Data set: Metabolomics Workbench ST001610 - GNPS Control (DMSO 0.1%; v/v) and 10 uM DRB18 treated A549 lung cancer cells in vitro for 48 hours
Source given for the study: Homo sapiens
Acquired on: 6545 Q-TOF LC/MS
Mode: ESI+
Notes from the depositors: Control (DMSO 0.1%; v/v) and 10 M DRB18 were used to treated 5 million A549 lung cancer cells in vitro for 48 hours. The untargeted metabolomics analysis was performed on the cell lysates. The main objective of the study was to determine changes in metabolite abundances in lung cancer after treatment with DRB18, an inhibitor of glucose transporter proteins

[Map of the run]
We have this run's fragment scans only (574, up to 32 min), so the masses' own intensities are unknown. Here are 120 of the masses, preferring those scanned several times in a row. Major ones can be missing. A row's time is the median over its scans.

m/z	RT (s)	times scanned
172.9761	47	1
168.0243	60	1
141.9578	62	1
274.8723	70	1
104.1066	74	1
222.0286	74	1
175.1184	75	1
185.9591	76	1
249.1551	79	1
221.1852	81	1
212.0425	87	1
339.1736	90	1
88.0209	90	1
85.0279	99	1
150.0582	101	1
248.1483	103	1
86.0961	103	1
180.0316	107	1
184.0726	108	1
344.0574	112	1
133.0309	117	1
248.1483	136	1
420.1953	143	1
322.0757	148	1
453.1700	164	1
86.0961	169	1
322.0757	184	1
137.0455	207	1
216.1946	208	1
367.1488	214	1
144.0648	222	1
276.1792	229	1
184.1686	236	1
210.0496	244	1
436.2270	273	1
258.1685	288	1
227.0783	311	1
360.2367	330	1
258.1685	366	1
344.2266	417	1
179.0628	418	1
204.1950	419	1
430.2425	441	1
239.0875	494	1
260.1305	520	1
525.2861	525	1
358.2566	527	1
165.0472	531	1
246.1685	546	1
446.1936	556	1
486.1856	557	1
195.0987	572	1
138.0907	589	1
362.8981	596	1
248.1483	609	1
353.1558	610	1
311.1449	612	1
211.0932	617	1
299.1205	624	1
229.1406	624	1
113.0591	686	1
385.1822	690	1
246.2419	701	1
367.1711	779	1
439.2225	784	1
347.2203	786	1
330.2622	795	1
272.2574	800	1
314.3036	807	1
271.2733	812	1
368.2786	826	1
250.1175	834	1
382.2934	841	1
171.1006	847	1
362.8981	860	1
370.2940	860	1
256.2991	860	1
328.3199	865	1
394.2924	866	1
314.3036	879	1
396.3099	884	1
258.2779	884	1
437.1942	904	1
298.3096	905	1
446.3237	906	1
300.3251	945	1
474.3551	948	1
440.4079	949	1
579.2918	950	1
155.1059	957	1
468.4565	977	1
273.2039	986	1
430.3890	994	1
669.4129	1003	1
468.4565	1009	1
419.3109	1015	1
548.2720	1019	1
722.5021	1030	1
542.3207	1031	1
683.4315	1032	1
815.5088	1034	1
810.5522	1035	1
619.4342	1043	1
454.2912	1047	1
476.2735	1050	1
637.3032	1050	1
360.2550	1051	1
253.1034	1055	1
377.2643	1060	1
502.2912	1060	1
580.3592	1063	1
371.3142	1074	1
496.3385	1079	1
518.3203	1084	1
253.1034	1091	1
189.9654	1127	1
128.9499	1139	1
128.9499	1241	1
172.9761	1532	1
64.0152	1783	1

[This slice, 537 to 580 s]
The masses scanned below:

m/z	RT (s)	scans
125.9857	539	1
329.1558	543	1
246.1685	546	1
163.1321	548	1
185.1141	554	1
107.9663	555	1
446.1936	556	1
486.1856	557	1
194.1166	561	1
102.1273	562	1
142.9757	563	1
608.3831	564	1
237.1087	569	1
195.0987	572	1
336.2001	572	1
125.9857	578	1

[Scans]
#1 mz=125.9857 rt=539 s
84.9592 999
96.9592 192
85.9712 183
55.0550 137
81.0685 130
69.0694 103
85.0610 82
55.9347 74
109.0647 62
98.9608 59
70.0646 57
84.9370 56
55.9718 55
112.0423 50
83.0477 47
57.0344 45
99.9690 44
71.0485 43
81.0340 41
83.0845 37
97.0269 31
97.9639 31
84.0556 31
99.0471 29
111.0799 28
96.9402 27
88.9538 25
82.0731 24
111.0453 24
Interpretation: Reads as inorganic or metal-containing ion. A better scan would help confirm this.

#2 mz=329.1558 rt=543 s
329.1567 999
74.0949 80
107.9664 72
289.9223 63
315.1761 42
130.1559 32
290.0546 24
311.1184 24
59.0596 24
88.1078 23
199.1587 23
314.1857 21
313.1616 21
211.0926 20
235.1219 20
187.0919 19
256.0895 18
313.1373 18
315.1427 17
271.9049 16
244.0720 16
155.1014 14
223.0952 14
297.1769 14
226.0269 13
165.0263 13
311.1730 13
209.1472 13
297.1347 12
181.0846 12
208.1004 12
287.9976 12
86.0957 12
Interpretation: Low-mass fragments fit 86.0957 C5H12N+, 59.0596 C2H7N2+.

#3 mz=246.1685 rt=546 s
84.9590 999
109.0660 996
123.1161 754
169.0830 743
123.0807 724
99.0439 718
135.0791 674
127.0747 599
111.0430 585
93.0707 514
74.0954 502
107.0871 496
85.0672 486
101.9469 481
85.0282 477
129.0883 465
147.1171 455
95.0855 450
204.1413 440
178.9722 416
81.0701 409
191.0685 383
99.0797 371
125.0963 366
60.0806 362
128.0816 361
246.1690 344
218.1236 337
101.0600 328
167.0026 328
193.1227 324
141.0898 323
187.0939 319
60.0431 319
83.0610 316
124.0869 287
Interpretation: Low-mass fragments fit 95.0855 C7H11+, 85.0282 C4H5O2+, 83.0610 C4H7N2+, 81.0701 C6H9+, 74.0954 C4H12N+, 60.0806 C3H10N+, 60.0431 C2H6NO+. Often a marker: 85.0282 (the acylcarnitine marker); isomers are possible.

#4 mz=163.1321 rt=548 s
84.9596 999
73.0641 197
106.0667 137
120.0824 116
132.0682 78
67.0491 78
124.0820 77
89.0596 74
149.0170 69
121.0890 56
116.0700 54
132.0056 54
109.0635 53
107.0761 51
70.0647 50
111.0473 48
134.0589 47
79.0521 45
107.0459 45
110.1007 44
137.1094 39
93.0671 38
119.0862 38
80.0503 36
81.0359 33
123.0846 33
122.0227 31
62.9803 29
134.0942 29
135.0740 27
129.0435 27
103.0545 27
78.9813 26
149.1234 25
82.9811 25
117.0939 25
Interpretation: Low-mass fragments fit 89.0596 C4H9O2+.

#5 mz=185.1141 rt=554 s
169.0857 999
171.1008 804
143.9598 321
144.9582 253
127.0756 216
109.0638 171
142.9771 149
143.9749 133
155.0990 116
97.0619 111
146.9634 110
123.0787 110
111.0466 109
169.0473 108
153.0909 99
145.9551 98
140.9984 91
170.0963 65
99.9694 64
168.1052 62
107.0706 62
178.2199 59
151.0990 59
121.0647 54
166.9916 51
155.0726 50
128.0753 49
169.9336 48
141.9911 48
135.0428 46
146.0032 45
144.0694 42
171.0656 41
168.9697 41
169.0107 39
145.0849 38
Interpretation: Low-mass fragments fit 107.0706 C4H11O3+.

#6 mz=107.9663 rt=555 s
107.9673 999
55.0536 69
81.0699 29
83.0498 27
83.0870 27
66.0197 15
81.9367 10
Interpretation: Unassigned.

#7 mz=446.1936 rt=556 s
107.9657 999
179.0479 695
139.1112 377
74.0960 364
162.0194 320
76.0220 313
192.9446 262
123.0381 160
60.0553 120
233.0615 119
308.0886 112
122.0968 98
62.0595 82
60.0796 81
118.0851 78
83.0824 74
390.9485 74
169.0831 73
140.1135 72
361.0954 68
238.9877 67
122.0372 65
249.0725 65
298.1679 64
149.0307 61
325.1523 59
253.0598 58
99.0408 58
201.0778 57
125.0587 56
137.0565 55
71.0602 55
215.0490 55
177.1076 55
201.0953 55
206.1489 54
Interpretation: Low-mass fragments fit 122.0968 C8H12N+, 118.0851 C5H12NO2+, 74.0960 C4H12N+, 71.0602 C3H7N2+, 62.0595 C2H8NO+, 60.0796 C3H10N+.

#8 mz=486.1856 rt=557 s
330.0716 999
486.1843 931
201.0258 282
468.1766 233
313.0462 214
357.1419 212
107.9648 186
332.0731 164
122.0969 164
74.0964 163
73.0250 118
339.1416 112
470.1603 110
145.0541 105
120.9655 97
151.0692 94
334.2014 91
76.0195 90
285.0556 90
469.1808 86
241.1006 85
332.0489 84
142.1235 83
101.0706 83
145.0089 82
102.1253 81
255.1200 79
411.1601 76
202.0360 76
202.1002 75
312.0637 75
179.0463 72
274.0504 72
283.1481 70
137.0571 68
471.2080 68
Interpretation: Neutral losses: H2O to 468.1766, C5H7NO3 to 357.1419. Low-mass fragments fit 142.1235 C8H16NO+, 122.0969 C8H12N+, 101.0706 C4H9N2O+, 74.0964 C4H12N+.

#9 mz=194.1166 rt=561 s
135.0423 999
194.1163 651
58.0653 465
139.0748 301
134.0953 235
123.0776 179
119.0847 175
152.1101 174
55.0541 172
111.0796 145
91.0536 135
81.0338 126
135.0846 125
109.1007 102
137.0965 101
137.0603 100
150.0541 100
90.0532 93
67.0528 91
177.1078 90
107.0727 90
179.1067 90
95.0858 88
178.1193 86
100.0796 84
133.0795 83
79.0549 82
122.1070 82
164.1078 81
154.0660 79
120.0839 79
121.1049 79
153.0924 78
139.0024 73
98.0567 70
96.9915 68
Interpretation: Likely formula C11H15NO2 ([M+H]+, ion C11H16NO2+).
Peaks: 194.1163 = C11H16NO2+ (precursor); 164.1078 = C10H14NO+ (CH2O lost); 150.0541 = C8H8NO2+ (C3H8 lost); 139.0748 = C8H11O2+ (C3H5N lost); 137.0965 = C9H13O+ (C2H3NO lost); 137.0603 = C8H9O2+ (C3H7N lost); 134.0953 = C9H12N+ (C2H4O2 lost); 119.0847 = C9H11+ (C2H5NO2 lost); 111.0796 = C7H11O+ (C4H5NO lost); 109.1007 = C8H13+ (C3H3NO2 lost); 95.0858 = C7H11+ (C4H5NO2 lost); 91.0536 = C7H7+ (C4H9NO2 lost); 81.0338 = C5H5O+ (C6H11NO lost); 79.0549 = C6H7+ (C5H9NO2 lost); 58.0653 = C3H8N+ (C8H8O2 lost); 55.0541 = C4H7+ (C7H9NO2 lost)

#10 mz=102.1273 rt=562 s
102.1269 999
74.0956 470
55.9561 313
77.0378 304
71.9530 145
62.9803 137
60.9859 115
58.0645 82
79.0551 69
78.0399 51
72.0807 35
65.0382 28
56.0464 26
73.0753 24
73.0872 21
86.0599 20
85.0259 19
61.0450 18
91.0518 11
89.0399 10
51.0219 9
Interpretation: Tentative composition C6H16N+. The call may need more than this one scan.

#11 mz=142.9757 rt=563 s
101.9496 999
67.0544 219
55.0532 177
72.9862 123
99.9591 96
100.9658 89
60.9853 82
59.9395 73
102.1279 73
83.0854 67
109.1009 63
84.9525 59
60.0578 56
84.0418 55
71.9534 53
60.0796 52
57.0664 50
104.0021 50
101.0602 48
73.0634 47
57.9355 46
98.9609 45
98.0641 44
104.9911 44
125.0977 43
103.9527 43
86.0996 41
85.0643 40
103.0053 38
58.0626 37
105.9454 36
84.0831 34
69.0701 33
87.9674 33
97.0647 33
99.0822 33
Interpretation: Unknown.

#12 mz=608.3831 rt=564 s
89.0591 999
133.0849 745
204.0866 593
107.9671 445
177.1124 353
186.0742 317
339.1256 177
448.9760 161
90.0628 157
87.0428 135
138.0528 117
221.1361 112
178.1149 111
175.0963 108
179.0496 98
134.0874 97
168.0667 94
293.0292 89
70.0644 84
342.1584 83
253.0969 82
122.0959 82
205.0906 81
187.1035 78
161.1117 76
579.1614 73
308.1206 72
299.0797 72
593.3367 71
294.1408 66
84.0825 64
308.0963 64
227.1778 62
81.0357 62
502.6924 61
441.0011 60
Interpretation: Tentative composition C26H58NO14+. Class: Organooxygen compounds.
Peaks: 308.0963 = C11H18NO9+; 227.1778 = C17H23+; 204.0866 = C8H14NO5+; 179.0496 = C13H7O+; 177.1124 = C8H17O4+; 175.0963 = C8H15O4+; 168.0667 = C8H10NO3+; 133.0849 = C6H13O3+; 89.0591 = C4H9O2+; 87.0428 = C4H7O2+

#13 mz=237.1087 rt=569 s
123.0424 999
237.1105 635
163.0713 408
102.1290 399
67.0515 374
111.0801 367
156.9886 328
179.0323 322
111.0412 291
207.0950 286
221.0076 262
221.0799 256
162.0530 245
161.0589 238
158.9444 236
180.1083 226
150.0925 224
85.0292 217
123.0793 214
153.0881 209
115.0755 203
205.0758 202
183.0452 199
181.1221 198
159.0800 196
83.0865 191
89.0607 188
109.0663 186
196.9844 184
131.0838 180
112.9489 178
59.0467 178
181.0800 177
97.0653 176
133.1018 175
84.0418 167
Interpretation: Tentative composition C11H18NaO4+. The call may need more than this one scan.

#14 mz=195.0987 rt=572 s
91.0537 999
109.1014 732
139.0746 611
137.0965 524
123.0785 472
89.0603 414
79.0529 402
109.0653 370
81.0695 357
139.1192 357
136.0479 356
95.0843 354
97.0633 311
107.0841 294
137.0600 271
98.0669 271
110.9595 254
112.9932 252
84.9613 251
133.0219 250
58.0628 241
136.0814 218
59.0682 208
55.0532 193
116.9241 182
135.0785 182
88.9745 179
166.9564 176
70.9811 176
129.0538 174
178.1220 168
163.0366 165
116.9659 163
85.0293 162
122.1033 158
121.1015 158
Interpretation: Tentative composition C9H16NaO3+.
Peaks: 139.0746 = C8H11O2+; 137.0965 = C9H13O+; 135.0785 = C7H12NaO+ (C2H4O2 lost); 129.0538 = C6H9O3+ (C3H7Na lost); 123.0785 = C6H12NaO+ (C3H4O2 lost); 121.1015 = C9H13+; 109.1014 = C8H13+ (CH3NaO3 lost); 109.0653 = C7H9O+; 97.0633 = C4H10NaO+ (C5H6O2 lost); 95.0843 = C7H11+ (C2H5NaO3 lost); 91.0537 = C7H7+; 89.0603 = C4H9O2+ (C5H7NaO lost); 85.0293 = C4H5O2+ (C5H11NaO lost); 81.0695 = C6H9+ (C3H7NaO3 lost); 55.0532 = C4H7+ (C5H9NaO3 lost)
Possible structures for C9H16O3 [M+Na]+ (probability): Hexacyclonate, O=C(O)CC1(CO)CCCCC1, p=21%; none of these, p=79%

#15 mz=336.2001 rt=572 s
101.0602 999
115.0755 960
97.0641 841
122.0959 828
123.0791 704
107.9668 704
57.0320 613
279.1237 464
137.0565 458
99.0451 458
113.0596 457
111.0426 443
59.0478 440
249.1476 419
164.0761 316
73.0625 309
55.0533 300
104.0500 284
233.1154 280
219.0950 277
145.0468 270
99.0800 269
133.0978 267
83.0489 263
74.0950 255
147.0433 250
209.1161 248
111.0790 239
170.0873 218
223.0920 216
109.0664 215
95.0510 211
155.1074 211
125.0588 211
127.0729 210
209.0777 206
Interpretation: Tentative composition C15H30NO7+. The call may need more than this one scan.

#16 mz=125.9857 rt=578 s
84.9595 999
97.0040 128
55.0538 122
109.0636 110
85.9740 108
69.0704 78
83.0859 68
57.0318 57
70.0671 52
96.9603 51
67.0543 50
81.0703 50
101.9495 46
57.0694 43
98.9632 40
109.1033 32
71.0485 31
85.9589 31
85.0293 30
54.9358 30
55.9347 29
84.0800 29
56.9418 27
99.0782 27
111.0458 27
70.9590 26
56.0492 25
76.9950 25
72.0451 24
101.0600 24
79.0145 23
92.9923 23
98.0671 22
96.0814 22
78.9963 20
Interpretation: Unknown.

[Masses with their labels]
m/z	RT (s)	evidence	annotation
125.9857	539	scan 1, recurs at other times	probably an inorganic or metal-containing ion (perhaps background, or a peak's tail)
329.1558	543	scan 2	unknown
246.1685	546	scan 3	unknown
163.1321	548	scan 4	unknown
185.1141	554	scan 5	unknown
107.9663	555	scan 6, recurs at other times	unknown (perhaps background, or a peak's tail)
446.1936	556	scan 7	unknown
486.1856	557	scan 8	unknown
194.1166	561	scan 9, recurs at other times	probably C11H15NO2 [M+H]+ (perhaps background, or a peak's tail)
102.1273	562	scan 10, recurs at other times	tentatively C6H16N+ (perhaps background, or a peak's tail)
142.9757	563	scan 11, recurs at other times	unknown (perhaps background, or a peak's tail)
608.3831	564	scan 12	tentatively C26H58NO14+
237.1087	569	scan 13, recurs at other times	tentatively C11H18NaO4+ (perhaps background, or a peak's tail)
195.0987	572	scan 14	tentatively C9H16NaO3+
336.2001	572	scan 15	tentatively C15H30NO7+
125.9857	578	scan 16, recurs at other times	unknown (perhaps background, or a peak's tail)